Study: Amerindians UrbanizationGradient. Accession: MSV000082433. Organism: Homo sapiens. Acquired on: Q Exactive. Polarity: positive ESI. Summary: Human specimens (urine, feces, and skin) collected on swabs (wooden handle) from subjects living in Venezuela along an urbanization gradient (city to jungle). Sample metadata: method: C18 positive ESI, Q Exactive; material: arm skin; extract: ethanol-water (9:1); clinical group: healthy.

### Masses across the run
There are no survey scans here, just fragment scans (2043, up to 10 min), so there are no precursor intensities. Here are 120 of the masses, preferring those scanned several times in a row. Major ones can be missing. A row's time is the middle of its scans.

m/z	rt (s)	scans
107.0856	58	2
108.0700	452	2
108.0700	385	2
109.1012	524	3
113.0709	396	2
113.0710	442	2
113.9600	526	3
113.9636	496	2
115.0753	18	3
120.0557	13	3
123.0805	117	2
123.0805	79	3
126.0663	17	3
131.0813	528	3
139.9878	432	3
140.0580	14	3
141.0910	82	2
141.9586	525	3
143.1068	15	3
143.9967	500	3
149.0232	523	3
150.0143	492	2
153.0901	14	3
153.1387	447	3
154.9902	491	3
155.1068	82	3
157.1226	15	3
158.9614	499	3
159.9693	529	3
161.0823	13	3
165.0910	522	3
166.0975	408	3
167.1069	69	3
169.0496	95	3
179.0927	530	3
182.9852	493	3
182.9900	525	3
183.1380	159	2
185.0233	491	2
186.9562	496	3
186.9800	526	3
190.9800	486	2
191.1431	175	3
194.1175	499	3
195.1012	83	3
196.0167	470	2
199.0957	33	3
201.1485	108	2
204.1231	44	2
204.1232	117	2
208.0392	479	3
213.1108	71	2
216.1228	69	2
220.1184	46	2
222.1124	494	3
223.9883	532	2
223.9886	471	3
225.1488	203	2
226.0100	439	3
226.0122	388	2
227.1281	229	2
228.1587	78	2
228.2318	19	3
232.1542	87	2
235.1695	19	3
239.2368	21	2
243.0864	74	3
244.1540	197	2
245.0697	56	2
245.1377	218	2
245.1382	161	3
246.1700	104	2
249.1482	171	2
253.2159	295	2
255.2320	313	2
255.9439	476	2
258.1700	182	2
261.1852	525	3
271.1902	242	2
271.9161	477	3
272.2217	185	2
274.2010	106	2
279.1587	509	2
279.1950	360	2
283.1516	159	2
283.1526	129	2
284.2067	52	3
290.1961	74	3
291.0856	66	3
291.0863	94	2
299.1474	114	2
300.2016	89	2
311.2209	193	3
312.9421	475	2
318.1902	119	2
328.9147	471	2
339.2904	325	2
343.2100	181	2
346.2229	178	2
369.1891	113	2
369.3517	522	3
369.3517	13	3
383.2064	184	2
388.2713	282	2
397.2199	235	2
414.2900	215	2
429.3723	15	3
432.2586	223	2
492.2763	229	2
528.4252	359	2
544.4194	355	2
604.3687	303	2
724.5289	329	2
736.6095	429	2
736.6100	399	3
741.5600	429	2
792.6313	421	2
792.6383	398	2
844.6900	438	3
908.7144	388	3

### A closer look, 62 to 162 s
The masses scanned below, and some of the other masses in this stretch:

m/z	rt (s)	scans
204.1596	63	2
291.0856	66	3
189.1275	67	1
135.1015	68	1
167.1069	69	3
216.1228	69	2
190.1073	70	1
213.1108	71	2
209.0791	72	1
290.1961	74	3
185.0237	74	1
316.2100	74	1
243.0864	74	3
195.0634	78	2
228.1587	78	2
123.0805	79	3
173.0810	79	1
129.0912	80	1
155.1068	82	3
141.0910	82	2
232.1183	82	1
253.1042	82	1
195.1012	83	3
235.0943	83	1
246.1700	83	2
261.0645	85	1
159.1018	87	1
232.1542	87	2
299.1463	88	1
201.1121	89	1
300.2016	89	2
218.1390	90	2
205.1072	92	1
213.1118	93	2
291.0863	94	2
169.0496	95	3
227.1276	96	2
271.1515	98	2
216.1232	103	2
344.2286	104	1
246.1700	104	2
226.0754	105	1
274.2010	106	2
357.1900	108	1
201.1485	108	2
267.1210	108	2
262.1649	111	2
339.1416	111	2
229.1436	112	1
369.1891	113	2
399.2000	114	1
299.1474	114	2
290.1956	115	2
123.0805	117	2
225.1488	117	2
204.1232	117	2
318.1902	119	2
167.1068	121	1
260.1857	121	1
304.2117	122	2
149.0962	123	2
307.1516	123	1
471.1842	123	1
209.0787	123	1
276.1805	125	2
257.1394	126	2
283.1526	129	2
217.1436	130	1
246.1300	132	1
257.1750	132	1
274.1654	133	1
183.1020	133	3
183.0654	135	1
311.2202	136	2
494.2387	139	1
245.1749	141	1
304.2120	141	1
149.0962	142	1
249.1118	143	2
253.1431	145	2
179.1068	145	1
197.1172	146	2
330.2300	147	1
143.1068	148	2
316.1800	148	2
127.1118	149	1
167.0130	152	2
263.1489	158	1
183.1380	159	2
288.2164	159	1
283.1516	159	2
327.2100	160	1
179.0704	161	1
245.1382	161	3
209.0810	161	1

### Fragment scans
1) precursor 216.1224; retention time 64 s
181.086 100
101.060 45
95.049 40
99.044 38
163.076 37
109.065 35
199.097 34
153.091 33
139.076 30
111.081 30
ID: The ion is C10H18NO4+. Estimated probability 1.00.
Peaks: 95.049: C6H7O+; 99.044: C5H7O2+; 101.060: C5H9O2+; 109.065: C7H9O+; 111.081: C7H11O+; 139.076: C8H11O2+ (C2H7NO2 lost); 153.091: C9H13O2+ (CH5NO2 lost); 163.076: C10H11O2+ (2 H2O + NH3 lost); 181.086: C10H13O3+ (H2O + NH3 lost); 199.097: C10H15O4+ (NH3 lost)

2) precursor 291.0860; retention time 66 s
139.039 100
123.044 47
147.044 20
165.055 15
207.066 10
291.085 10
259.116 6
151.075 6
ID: [M+H]+ of epicatechin (C15H14O6); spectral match. Oc1cc(O)c2c(c1)OC(c1ccc(O)c(O)c1)C(O)C2 The isomer 3`,4,4`,5,7-Pentahydroxyflavan (Oc1cc(O)c2c(c1)OC(c1ccc(O)c(O)c1)CC2O) fits about as well. Class: Phenylpropanoids and polyketides / Flavonoids.
Peaks: 123.044: C7H7O2+; 139.039: C7H7O3+; 147.044: C9H7O2+; 165.055: C9H9O3+; 207.066: C11H11O4+ (C4H4O2 lost); 291.085: C15H15O6+ precursor

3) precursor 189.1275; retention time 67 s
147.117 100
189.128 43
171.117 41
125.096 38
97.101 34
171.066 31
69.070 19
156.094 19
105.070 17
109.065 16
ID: The ion is C13H17O+. Estimated probability 0.99.
Peaks: 69.070: C5H9+; 97.101: C7H13+ (C6H4O lost); 105.070: C8H9+ (C5H8O lost); 109.065: C7H9O+ (C6H8 lost); 147.117: C11H15+ (C2H2O lost); 156.094: C12H12+•; 171.117: C13H15+ (H2O lost); 189.128: C13H17O+ precursor

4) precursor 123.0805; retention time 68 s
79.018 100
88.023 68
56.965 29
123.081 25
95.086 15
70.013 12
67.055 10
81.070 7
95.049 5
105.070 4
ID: Ion C8H11O+, likely [M+H]+ of C8H10O; structure open. Estimated probability 0.98.
Peaks: 67.055: C5H7+ (C3H4O lost); 79.018: C5H3O+ (C3H8 lost); 81.070: C6H9+ (C2H2O lost); 95.049: C6H7O+ (C2H4 lost); 95.086: C7H11+ (CO lost); 105.070: C8H9+ (H2O lost)

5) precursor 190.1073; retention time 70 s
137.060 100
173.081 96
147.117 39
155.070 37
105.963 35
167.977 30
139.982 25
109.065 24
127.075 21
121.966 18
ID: Ion C8H16NO4+, likely [M+NH4]+ of C8H12O4; structure open. Estimated probability 0.90.
Peaks: 109.065: C7H9O+; 127.075: C7H11O2+ (CH5NO2 lost); 137.060: C8H9O2+ (2 H2O + NH3 lost); 155.070: C8H11O3+ (H2O + NH3 lost); 173.081: C8H13O4+ (NH3 lost)

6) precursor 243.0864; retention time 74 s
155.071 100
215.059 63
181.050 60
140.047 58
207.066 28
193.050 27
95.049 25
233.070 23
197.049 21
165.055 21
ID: Ion C11H15O6+, likely [M+H]+ of C11H14O6; structure open. Estimated probability 0.97. Likely class: Organooxygen compounds.
Ranked candidates for C11H14O6 [M+H]+: 0.48 2,3-dihydroxy-1-(4-hydroxy-3,5-dimethoxyphenyl)propan-1-one, COc1cc(C(=O)C(O)CO)cc(OC)c1O; 0.04 methyl 2-hydroxy-2-(4-hydroxy-3,5-dimethoxyphenyl)acetate, COC(=O)C(O)c1cc(OC)c(O)c(OC)c1; 0.48 other
Peaks: 95.049: C6H7O+; 140.047: C7H8O3+•; 155.071: C8H11O3+ (C3H4O3 lost); 165.055: C9H9O3+ (C2H6O3 lost); 181.050: C9H9O4+ (C2H6O2 lost); 193.050: C10H9O4+; 207.066: C11H11O4+ (2 H2O lost)

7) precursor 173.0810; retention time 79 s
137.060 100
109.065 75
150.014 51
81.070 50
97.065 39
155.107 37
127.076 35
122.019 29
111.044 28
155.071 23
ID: The ion is C8H13O4+. Estimated probability 0.99.
Peaks: 81.070: C6H9+ (C2H4O4 lost); 97.065: C6H9O+ (C2H4O3 lost); 109.065: C7H9O+ (CH2O2 + H2O lost); 111.044: C6H7O2+ (C2H6O2 lost); 127.076: C7H11O2+ (CH2O2 lost); 137.060: C8H9O2+ (2 H2O lost); 155.071: C8H11O3+ (H2O lost)

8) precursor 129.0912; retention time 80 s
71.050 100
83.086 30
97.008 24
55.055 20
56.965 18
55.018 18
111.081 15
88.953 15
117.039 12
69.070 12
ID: Ion C7H13O2+, likely [M+H]+ of C7H12O2; structure open. Estimated probability 0.94.
Peaks: 55.018: C3H3O+ (C4H10O lost); 55.055: C4H7+ (C3H6O2 lost); 69.070: C5H9+ (C2H4O2 lost); 71.050: C4H7O+ (C3H6O lost); 83.086: C6H11+ (CH2O2 lost); 111.081: C7H11O+ (H2O lost)

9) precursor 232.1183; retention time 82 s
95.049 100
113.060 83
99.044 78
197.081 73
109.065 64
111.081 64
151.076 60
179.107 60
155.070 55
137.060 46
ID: Ion C10H18NO5+, likely [M+NH4]+ of C10H14O5; structure open. Estimated probability 0.98.
Peaks: 95.049: C6H7O+; 99.044: C5H7O2+; 109.065: C7H9O+; 111.081: C7H11O+; 113.060: C6H9O2+; 137.060: C8H9O2+; 151.076: C9H11O2+; 155.070: C8H11O3+ (C2H7NO2 lost); 197.081: C10H13O4+ (H2O + NH3 lost)

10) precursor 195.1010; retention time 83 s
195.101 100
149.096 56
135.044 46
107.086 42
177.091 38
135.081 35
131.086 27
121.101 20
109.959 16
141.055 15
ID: The ion is C11H15O3+. Estimated probability 1.00.
Peaks: 107.086: C8H11+ (C3H4O3 lost); 131.086: C10H11+ (CH2O2 + H2O lost); 135.044: C8H7O2+ (C3H8O lost); 141.055: C7H9O3+ (C4H6 lost); 149.096: C10H13O+ (CH2O2 lost); 177.091: C11H13O2+ (H2O lost); 195.101: C11H15O3+ precursor

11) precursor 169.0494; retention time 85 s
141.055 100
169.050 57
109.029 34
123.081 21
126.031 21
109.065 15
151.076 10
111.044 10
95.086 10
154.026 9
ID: Ion C8H9O4+, likely [M+H]+ of C8H8O4; structure open. Estimated probability 0.96.
Ranked candidates for C8H8O4 [M+H]+: 0.18 2,6-Dimethoxyquinone, COC1=CC(=O)C=C(OC)C1=O; 0.14 2,5-Dimethoxy-1,4-benzoquinone, COC1=CC(=O)C(OC)=CC1=O; 0.05 4,5-dimethoxycyclohexa-3,5-diene-1,2-dione, COC1=CC(=O)C(=O)C=C1OC; 0.04 3,5-dimethoxycyclohexa-3,5-diene-1,2-dione, COC1=CC(=O)C(=O)C(OC)=C1; 0.59 other
Peaks: 109.029: C6H5O2+ (C2H4O2 lost); 111.044: C6H7O2+ (C2H2O2 lost); 126.031: C6H6O3+•; 141.055: C7H9O3+ (CO lost); 169.050: C8H9O4+ precursor

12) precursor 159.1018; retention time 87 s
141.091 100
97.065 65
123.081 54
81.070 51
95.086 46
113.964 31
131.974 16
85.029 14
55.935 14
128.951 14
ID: Ion C8H15O3+, likely [M+H]+ of C8H14O3; structure open. Estimated probability 0.98.
Peaks: 81.070: C6H9+ (C2H6O3 lost); 85.029: C4H5O2+ (C4H10O lost); 95.086: C7H11+ (CH2O2 + H2O lost); 97.065: C6H9O+ (C2H6O2 lost); 141.091: C8H13O2+ (H2O lost)

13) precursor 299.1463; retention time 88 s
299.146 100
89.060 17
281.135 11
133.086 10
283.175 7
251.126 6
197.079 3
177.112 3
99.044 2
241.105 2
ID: Ion C13H24NaO6+, likely [M+Na]+ of C13H24O6; structure open. Estimated probability 0.93.
Peaks: 89.060: C4H9O2+; 99.044: C5H7O2+; 177.112: C8H17O4+; 197.079: C8H14NaO4+; 241.105: C10H18NaO5+ (C3H6O lost); 251.126: C12H20NaO4+ (CH4O2 lost); 281.135: C13H22NaO5+ (H2O lost); 299.146: C13H24NaO6+ precursor

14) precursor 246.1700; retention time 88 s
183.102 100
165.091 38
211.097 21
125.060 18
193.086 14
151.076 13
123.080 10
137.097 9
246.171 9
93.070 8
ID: Ion formula probably C12H24NO4+. Estimated probability 0.88.
Peaks: 93.070: C7H9+; 125.060: C7H9O2+; 137.097: C9H13O+; 151.076: C9H11O2+; 165.091: C10H13O2+; 183.102: C10H15O3+; 246.171: C12H24NO4+ precursor

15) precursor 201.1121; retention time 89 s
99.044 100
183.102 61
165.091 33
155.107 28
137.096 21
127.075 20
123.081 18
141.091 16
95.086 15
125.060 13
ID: Ion C10H17O4+, likely [M+H]+ of C10H16O4; structure open. Estimated probability 0.92.
Ranked candidates for C10H16O4 [M+H]+: 0.31 6,9-dioxo-decanoic acid, CC(=O)CCC(=O)CCCCC(=O)O; 0.69 other
Peaks: 95.086: C7H11+; 99.044: C5H7O2+; 125.060: C7H9O2+ (C3H8O2 lost); 127.075: C7H11O2+ (C3H6O2 lost); 137.096: C9H13O+ (CH2O2 + H2O lost); 141.091: C8H13O2+ (C2H4O2 lost); 155.107: C9H15O2+ (CH2O2 lost); 165.091: C10H13O2+ (2 H2O lost); 183.102: C10H15O3+ (H2O lost)

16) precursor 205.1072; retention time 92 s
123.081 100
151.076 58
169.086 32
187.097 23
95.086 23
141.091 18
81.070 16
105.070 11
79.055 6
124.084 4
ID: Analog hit: Hydroxysebacic acid | O=C(O)CCCCCCC(O)CC(=O)O | [M+H]+ | delta -14.0157 | -CH2. (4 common, 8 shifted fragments) Formula C9H16O5, [M+H]+. The link is tentative.
Peaks: 79.055: C6H7+; 81.070: C6H9+; 95.086: C7H11+; 105.070: C8H9+; 141.091: C8H13O2+ (CH2O2 + H2O lost); 151.076: C9H11O2+ (3 H2O lost); 169.086: C9H13O3+ (2 H2O lost); 187.097: C9H15O4+ (H2O lost)

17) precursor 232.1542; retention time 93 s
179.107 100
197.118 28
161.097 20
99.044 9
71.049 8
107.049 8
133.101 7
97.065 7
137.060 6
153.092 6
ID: Ion C11H22NO4+, likely [M+NH4]+ of C11H18O4; structure open. Estimated probability 0.97.
Peaks: 71.049: C4H7O+; 97.065: C6H9O+; 99.044: C5H7O2+; 107.049: C7H7O+; 137.060: C8H9O2+; 153.092: C9H13O2+; 161.097: C11H13O+; 179.107: C11H15O2+ (2 H2O + NH3 lost); 197.118: C11H17O3+ (H2O + NH3 lost)

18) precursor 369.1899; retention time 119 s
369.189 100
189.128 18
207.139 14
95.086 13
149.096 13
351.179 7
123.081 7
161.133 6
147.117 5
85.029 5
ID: Precursor loses H2O to 351.179, C6H10O5 to 207.139, C6H12O6 to 189.128. By mass alone: 161.133 C12H17+, 149.096 C10H13O+, 147.117 C11H15+, 95.086 C7H11+, 85.029 C4H5O2+. No formula scored well. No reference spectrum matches.

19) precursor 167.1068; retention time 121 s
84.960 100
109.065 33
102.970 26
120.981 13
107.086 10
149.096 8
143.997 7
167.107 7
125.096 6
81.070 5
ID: Ion C10H15O2+, likely [M+H]+ of C10H14O2; structure open. Much of the strong signal is not assigned to this ion.

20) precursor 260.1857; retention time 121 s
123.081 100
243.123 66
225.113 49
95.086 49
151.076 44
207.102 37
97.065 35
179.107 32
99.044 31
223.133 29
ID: Ion C13H26NO4+, likely [M+NH4]+ of C13H22O4; structure open. Estimated probability 0.76.
Peaks: 95.086: C7H11+; 97.065: C6H9O+; 99.044: C5H7O2+; 179.107: C11H15O2+

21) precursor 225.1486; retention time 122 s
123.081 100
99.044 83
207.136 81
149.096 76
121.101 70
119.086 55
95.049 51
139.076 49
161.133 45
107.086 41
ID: Comes out with scan 20, and together they fit one molecule, C13H22O4, as [M+NH4]+ there and [M+H-H2O]+ here. The ion is then C13H21O3+.
Peaks: 95.049: C6H7O+; 99.044: C5H7O2+; 107.086: C8H11+; 119.086: C9H11+; 139.076: C8H11O2+ (C5H10O lost); 149.096: C10H13O+ (C3H8O2 lost); 161.133: C12H17+ (CH2O2 + H2O lost)

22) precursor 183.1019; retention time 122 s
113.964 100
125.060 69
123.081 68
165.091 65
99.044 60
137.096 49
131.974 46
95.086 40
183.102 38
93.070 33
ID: Ion C10H15O3+, likely [M+H]+ of C10H14O3; structure open. Estimated probability 0.83.
Peaks: 93.070: C7H9+ (C3H6O3 lost); 95.086: C7H11+ (C3H4O3 lost); 99.044: C5H7O2+ (C5H8O lost); 125.060: C7H9O2+ (C3H6O lost); 137.096: C9H13O+ (CH2O2 lost); 165.091: C10H13O2+ (H2O lost); 183.102: C10H15O3+ precursor

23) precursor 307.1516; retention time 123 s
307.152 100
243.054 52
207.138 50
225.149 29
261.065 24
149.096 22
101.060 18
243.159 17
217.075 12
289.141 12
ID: Ion C15H24NaO5+, likely [M+Na]+ of C15H24O5; structure open. Estimated probability 0.81.
Peaks: 101.060: C5H9O2+; 149.096: C10H13O+; 207.138: C13H19O2+; 225.149: C13H21O3+ (C2H3NaO2 lost); 243.159: C13H23O4+ (C2HNaO lost); 289.141: C15H22NaO4+ (H2O lost); 307.152: C15H24NaO5+ precursor

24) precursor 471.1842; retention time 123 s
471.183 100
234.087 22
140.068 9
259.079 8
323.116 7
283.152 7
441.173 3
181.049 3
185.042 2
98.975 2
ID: Ion C20H32NaO11+, likely [M+Na]+ of C20H32O11; structure open. This scan alone may not settle the call. Estimated probability 0.92.
Ranked candidates for C20H32O11 [M+Na]+: 0.11 COc1cc(CCCO)cc(OC)c1OC(CO)COC1OC(CO)C(O)C(O)C1O (in silico); 0.09 COc1cc(OC(CO)COC2OC(CO)C(O)C(O)C2O)c(OC)cc1CCCO; 0.80 other
Peaks: 181.049: C9H9O4+; 185.042: C6H10NaO5+; 234.087: C11H15NaO4+•; 259.079: C9H16NaO7+; 283.152: C13H24NaO5+; 441.173: C19H30NaO10+ (CH2O lost); 471.183: C20H32NaO11+ precursor

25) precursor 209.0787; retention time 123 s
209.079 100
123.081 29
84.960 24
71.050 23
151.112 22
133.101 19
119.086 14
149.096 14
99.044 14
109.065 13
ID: Ion formula probably C9H14NaO4+. Estimated probability 0.56.
Peaks: 71.050: C4H7O+; 99.044: C5H7O2+; 109.065: C7H9O+; 209.079: C9H14NaO4+ precursor

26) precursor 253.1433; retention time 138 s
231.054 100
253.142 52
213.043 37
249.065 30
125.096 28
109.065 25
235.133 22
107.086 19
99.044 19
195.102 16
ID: Precursor loses H2O to 235.133, C6H10O4 to 107.086. By mass alone: 109.065 C7H9O+, 107.086 C8H11+, 99.044 C5H7O2+. No formula scored well. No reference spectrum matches.

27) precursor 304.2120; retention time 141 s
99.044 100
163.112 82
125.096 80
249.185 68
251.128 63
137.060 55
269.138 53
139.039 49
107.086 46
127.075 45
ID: The ion is C15H30NO5+. Estimated probability 0.93. Likely class: Fatty Acyls. This scan alone may not settle the call.
Peaks: 99.044: C5H7O2+; 107.086: C8H11+; 127.075: C7H11O2+; 137.060: C8H9O2+; 139.039: C7H7O3+; 163.112: C11H15O+

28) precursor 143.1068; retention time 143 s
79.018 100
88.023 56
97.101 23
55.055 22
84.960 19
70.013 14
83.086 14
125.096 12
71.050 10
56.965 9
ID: Ion C8H15O2+, likely [M+H]+ of C8H14O2; structure open. Much of the strong signal is not assigned to this ion.

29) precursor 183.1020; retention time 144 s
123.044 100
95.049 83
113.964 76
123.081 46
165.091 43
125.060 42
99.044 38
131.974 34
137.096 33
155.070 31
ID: Ion C10H15O3+, likely [M+H]+ of C10H14O3; structure open. Estimated probability 0.79.
Peaks: 95.049: C6H7O+ (C4H8O2 lost); 99.044: C5H7O2+ (C5H8O lost); 123.044: C7H7O2+ (C3H8O lost); 125.060: C7H9O2+ (C3H6O lost); 137.096: C9H13O+ (CH2O2 lost); 155.070: C8H11O3+ (C2H4 lost); 165.091: C10H13O2+ (H2O lost)

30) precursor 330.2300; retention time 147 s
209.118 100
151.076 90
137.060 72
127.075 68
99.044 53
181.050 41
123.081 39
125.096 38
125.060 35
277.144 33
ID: By mass alone: 127.075 C7H11O2+, 125.060 C7H9O2+, 99.044 C5H7O2+. No formula scored well. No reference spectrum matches.

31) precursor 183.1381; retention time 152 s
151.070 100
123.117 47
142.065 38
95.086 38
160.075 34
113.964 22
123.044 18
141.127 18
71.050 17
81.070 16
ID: Ion C11H19O2+, likely [M+H]+ of C11H18O2; structure open. Much of the strong signal is not assigned to this ion.

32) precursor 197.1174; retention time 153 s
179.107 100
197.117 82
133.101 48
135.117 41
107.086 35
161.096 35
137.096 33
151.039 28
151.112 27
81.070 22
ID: [M+H]+ of C11H16O3, probably Loliolide, CC1(C)CC(O)CC2(C)OC(=O)C=C12. Estimated probability 0.81. Likely class: Benzofurans.
Ranked candidates for C11H16O3 [M+H]+: 0.81 Loliolide, CC1(C)CC(O)CC2(C)OC(=O)C=C12; 0.19 other
Peaks: 81.070: C6H9+; 107.086: C8H11+ (C3H6O3 lost); 135.117: C10H15+ (CH2O3 lost); 137.096: C9H13O+ (C2H4O2 lost); 151.112: C10H15O+ (CH2O2 lost); 161.096: C11H13O+ (2 H2O lost); 179.107: C11H15O2+ (H2O lost); 197.117: C11H17O3+ precursor

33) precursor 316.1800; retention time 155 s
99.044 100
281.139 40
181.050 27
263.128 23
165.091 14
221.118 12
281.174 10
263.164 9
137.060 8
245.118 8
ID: By mass alone: 99.044 C5H7O2+. No formula scored well. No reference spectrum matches.

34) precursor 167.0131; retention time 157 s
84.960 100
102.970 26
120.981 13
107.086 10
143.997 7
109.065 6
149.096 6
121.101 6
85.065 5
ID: Reads as inorganic or metal-containing ion. Estimated probability 0.80.

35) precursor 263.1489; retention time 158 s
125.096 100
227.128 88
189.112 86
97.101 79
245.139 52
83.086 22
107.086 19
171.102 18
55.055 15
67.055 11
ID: Likely the lipid MG 9:1;O2 (C12H22O6, [M+H]+). Estimated probability 0.78.
Peaks: 55.055: C4H7+; 67.055: C5H7+; 83.086: C6H11+; 97.101: C7H13+; 107.086: C8H11+; 171.102: C9H15O3+ (C3H8O3 lost); 189.112: C9H17O4+ (C3H6O2 lost); 227.128: C12H19O4+ (2 H2O lost); 245.139: C12H21O5+ (H2O lost)

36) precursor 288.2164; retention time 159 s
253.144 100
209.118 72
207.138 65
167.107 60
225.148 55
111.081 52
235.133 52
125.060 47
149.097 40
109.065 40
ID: Ion formula probably C15H30NO4+. This scan alone may not settle the call. Estimated probability 0.74.
Peaks: 109.065: C7H9O+; 111.081: C7H11O+; 125.060: C7H9O2+; 149.097: C10H13O+; 207.138: C13H19O2+; 225.148: C13H21O3+

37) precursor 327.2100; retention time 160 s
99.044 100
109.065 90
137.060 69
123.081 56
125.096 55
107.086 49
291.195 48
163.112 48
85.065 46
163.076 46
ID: By mass alone: 163.112 C11H15O+, 109.065 C7H9O+, 107.086 C8H11+, 99.044 C5H7O2+, 85.065 C5H9O+. Tentative formulas, best first: C17H31N2O2S+ 0.16. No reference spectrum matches.

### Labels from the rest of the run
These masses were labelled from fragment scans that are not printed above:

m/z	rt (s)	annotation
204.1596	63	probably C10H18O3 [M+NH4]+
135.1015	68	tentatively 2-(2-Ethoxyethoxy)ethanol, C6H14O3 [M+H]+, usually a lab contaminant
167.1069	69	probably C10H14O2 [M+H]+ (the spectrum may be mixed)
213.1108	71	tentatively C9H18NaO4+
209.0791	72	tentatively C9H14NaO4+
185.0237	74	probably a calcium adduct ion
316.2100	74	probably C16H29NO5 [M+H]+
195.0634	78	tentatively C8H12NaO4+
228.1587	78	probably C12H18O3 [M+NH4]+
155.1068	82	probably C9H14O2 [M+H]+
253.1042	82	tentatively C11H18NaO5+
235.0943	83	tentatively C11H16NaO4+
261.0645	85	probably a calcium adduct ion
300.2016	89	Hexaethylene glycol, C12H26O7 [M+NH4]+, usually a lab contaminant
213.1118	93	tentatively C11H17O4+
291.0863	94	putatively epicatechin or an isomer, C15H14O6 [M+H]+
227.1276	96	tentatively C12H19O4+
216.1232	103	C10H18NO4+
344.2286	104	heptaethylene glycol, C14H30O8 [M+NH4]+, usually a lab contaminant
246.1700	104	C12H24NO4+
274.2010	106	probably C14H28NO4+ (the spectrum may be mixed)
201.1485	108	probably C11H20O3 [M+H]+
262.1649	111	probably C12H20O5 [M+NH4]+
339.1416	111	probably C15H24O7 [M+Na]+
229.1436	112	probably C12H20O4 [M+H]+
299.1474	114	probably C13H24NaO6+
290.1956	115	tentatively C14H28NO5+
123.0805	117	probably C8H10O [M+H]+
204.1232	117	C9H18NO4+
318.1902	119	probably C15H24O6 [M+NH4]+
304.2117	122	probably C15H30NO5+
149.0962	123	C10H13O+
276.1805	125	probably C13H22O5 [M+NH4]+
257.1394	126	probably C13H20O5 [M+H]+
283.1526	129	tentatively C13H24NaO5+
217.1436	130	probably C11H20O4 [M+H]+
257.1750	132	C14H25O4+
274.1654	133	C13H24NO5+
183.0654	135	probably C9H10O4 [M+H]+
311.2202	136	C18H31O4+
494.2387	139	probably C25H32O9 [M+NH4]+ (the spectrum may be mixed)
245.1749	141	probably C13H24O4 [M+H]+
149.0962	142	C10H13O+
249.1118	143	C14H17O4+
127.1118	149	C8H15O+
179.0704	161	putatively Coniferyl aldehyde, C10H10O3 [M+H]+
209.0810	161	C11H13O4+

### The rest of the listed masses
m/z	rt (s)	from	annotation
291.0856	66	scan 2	putatively epicatechin or an isomer, C15H14O6 [M+H]+
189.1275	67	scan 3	C13H17O+
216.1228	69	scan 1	C10H18NO4+
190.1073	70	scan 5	probably C8H12O4 [M+NH4]+
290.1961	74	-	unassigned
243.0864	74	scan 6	probably C11H14O6 [M+H]+
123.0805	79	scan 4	probably C8H10O [M+H]+
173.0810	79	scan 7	C8H13O4+
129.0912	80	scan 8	probably C7H12O2 [M+H]+
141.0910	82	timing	probably [M+H-H2O]+ of the molecule that gives 159.1018 (C8H14O3)
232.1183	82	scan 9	probably C10H14O5 [M+NH4]+
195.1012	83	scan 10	C11H15O3+
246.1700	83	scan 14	tentatively C12H24NO4+
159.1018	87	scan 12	probably C8H14O3 [M+H]+
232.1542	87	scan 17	probably C11H18O4 [M+NH4]+
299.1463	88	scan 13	probably C13H24O6 [M+Na]+
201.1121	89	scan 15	probably C10H16O4 [M+H]+
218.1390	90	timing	probably [M+NH4]+ of the molecule that gives 201.1121 (C10H16O4)
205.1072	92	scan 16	probably C9H16O5 [M+H]+
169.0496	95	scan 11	probably C8H8O4 [M+H]+
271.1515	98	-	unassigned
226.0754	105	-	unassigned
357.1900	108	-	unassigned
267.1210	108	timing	probably [M+Na]+ of the molecule that gives 262.1649 (C12H20O5)
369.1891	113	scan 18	unassigned
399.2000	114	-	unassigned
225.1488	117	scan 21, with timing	probably [M+H-H2O]+ of the molecule that gives 260.1857 (C13H22O4)
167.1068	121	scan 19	probably C10H14O2 [M+H]+ (the spectrum may be mixed)
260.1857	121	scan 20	probably C13H22O4 [M+NH4]+
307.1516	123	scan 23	probably C15H24O5 [M+Na]+
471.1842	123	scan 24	probably C20H32O11 [M+Na]+
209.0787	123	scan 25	tentatively C9H14NaO4+
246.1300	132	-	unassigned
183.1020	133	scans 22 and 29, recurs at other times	probably C10H14O3 [M+H]+ (perhaps background, or a peak's tail)
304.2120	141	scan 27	probably C15H30NO5+
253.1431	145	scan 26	unassigned
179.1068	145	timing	probably [M+H-H2O]+ of the molecule that gives 197.1172 (likely Loliolide)
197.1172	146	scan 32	likely Loliolide, C11H16O3 [M+H]+
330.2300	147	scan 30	unassigned
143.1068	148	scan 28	probably C8H14O2 [M+H]+ (the spectrum may be mixed)
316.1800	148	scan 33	unassigned
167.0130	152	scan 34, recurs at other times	probably an inorganic or metal-containing ion (perhaps background, or a peak's tail)
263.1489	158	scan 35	likely MG 9:1;O2, C12H22O6 [M+H]+
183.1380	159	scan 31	probably C11H18O2 [M+H]+ (the spectrum may be mixed)
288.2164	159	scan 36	tentatively C15H30NO4+
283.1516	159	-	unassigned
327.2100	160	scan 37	unassigned
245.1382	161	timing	probably [M+H-H2O]+ of the molecule that gives 263.1489 (likely MG 9:1;O2)

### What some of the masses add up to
- At 87 s, 2 masses probably come from one molecule, C8H14O3: 159.1018 [M+H]+ and 141.0910 [M+H-H2O]+.
- At 89 s, 2 masses probably come from one molecule, C10H16O4: 201.1121 [M+H]+ and 218.1390 [M+NH4]+.
- At 111 s, 2 masses probably come from one molecule, C12H20O5: 262.1649 [M+NH4]+ and 267.1210 [M+Na]+.
- At 121 s, 2 masses probably come from one molecule, C13H22O4: 260.1857 [M+NH4]+ and 225.1488 [M+H-H2O]+.
- At 146 s, 2 masses probably come from one molecule, likely Loliolide (C11H16O3): 197.1172 [M+H]+ and 179.1068 [M+H-H2O]+.
- At 158 s, 2 masses probably come from one molecule, likely MG 9:1;O2 (C12H22O6): 263.1489 [M+H]+ and 245.1382 [M+H-H2O]+.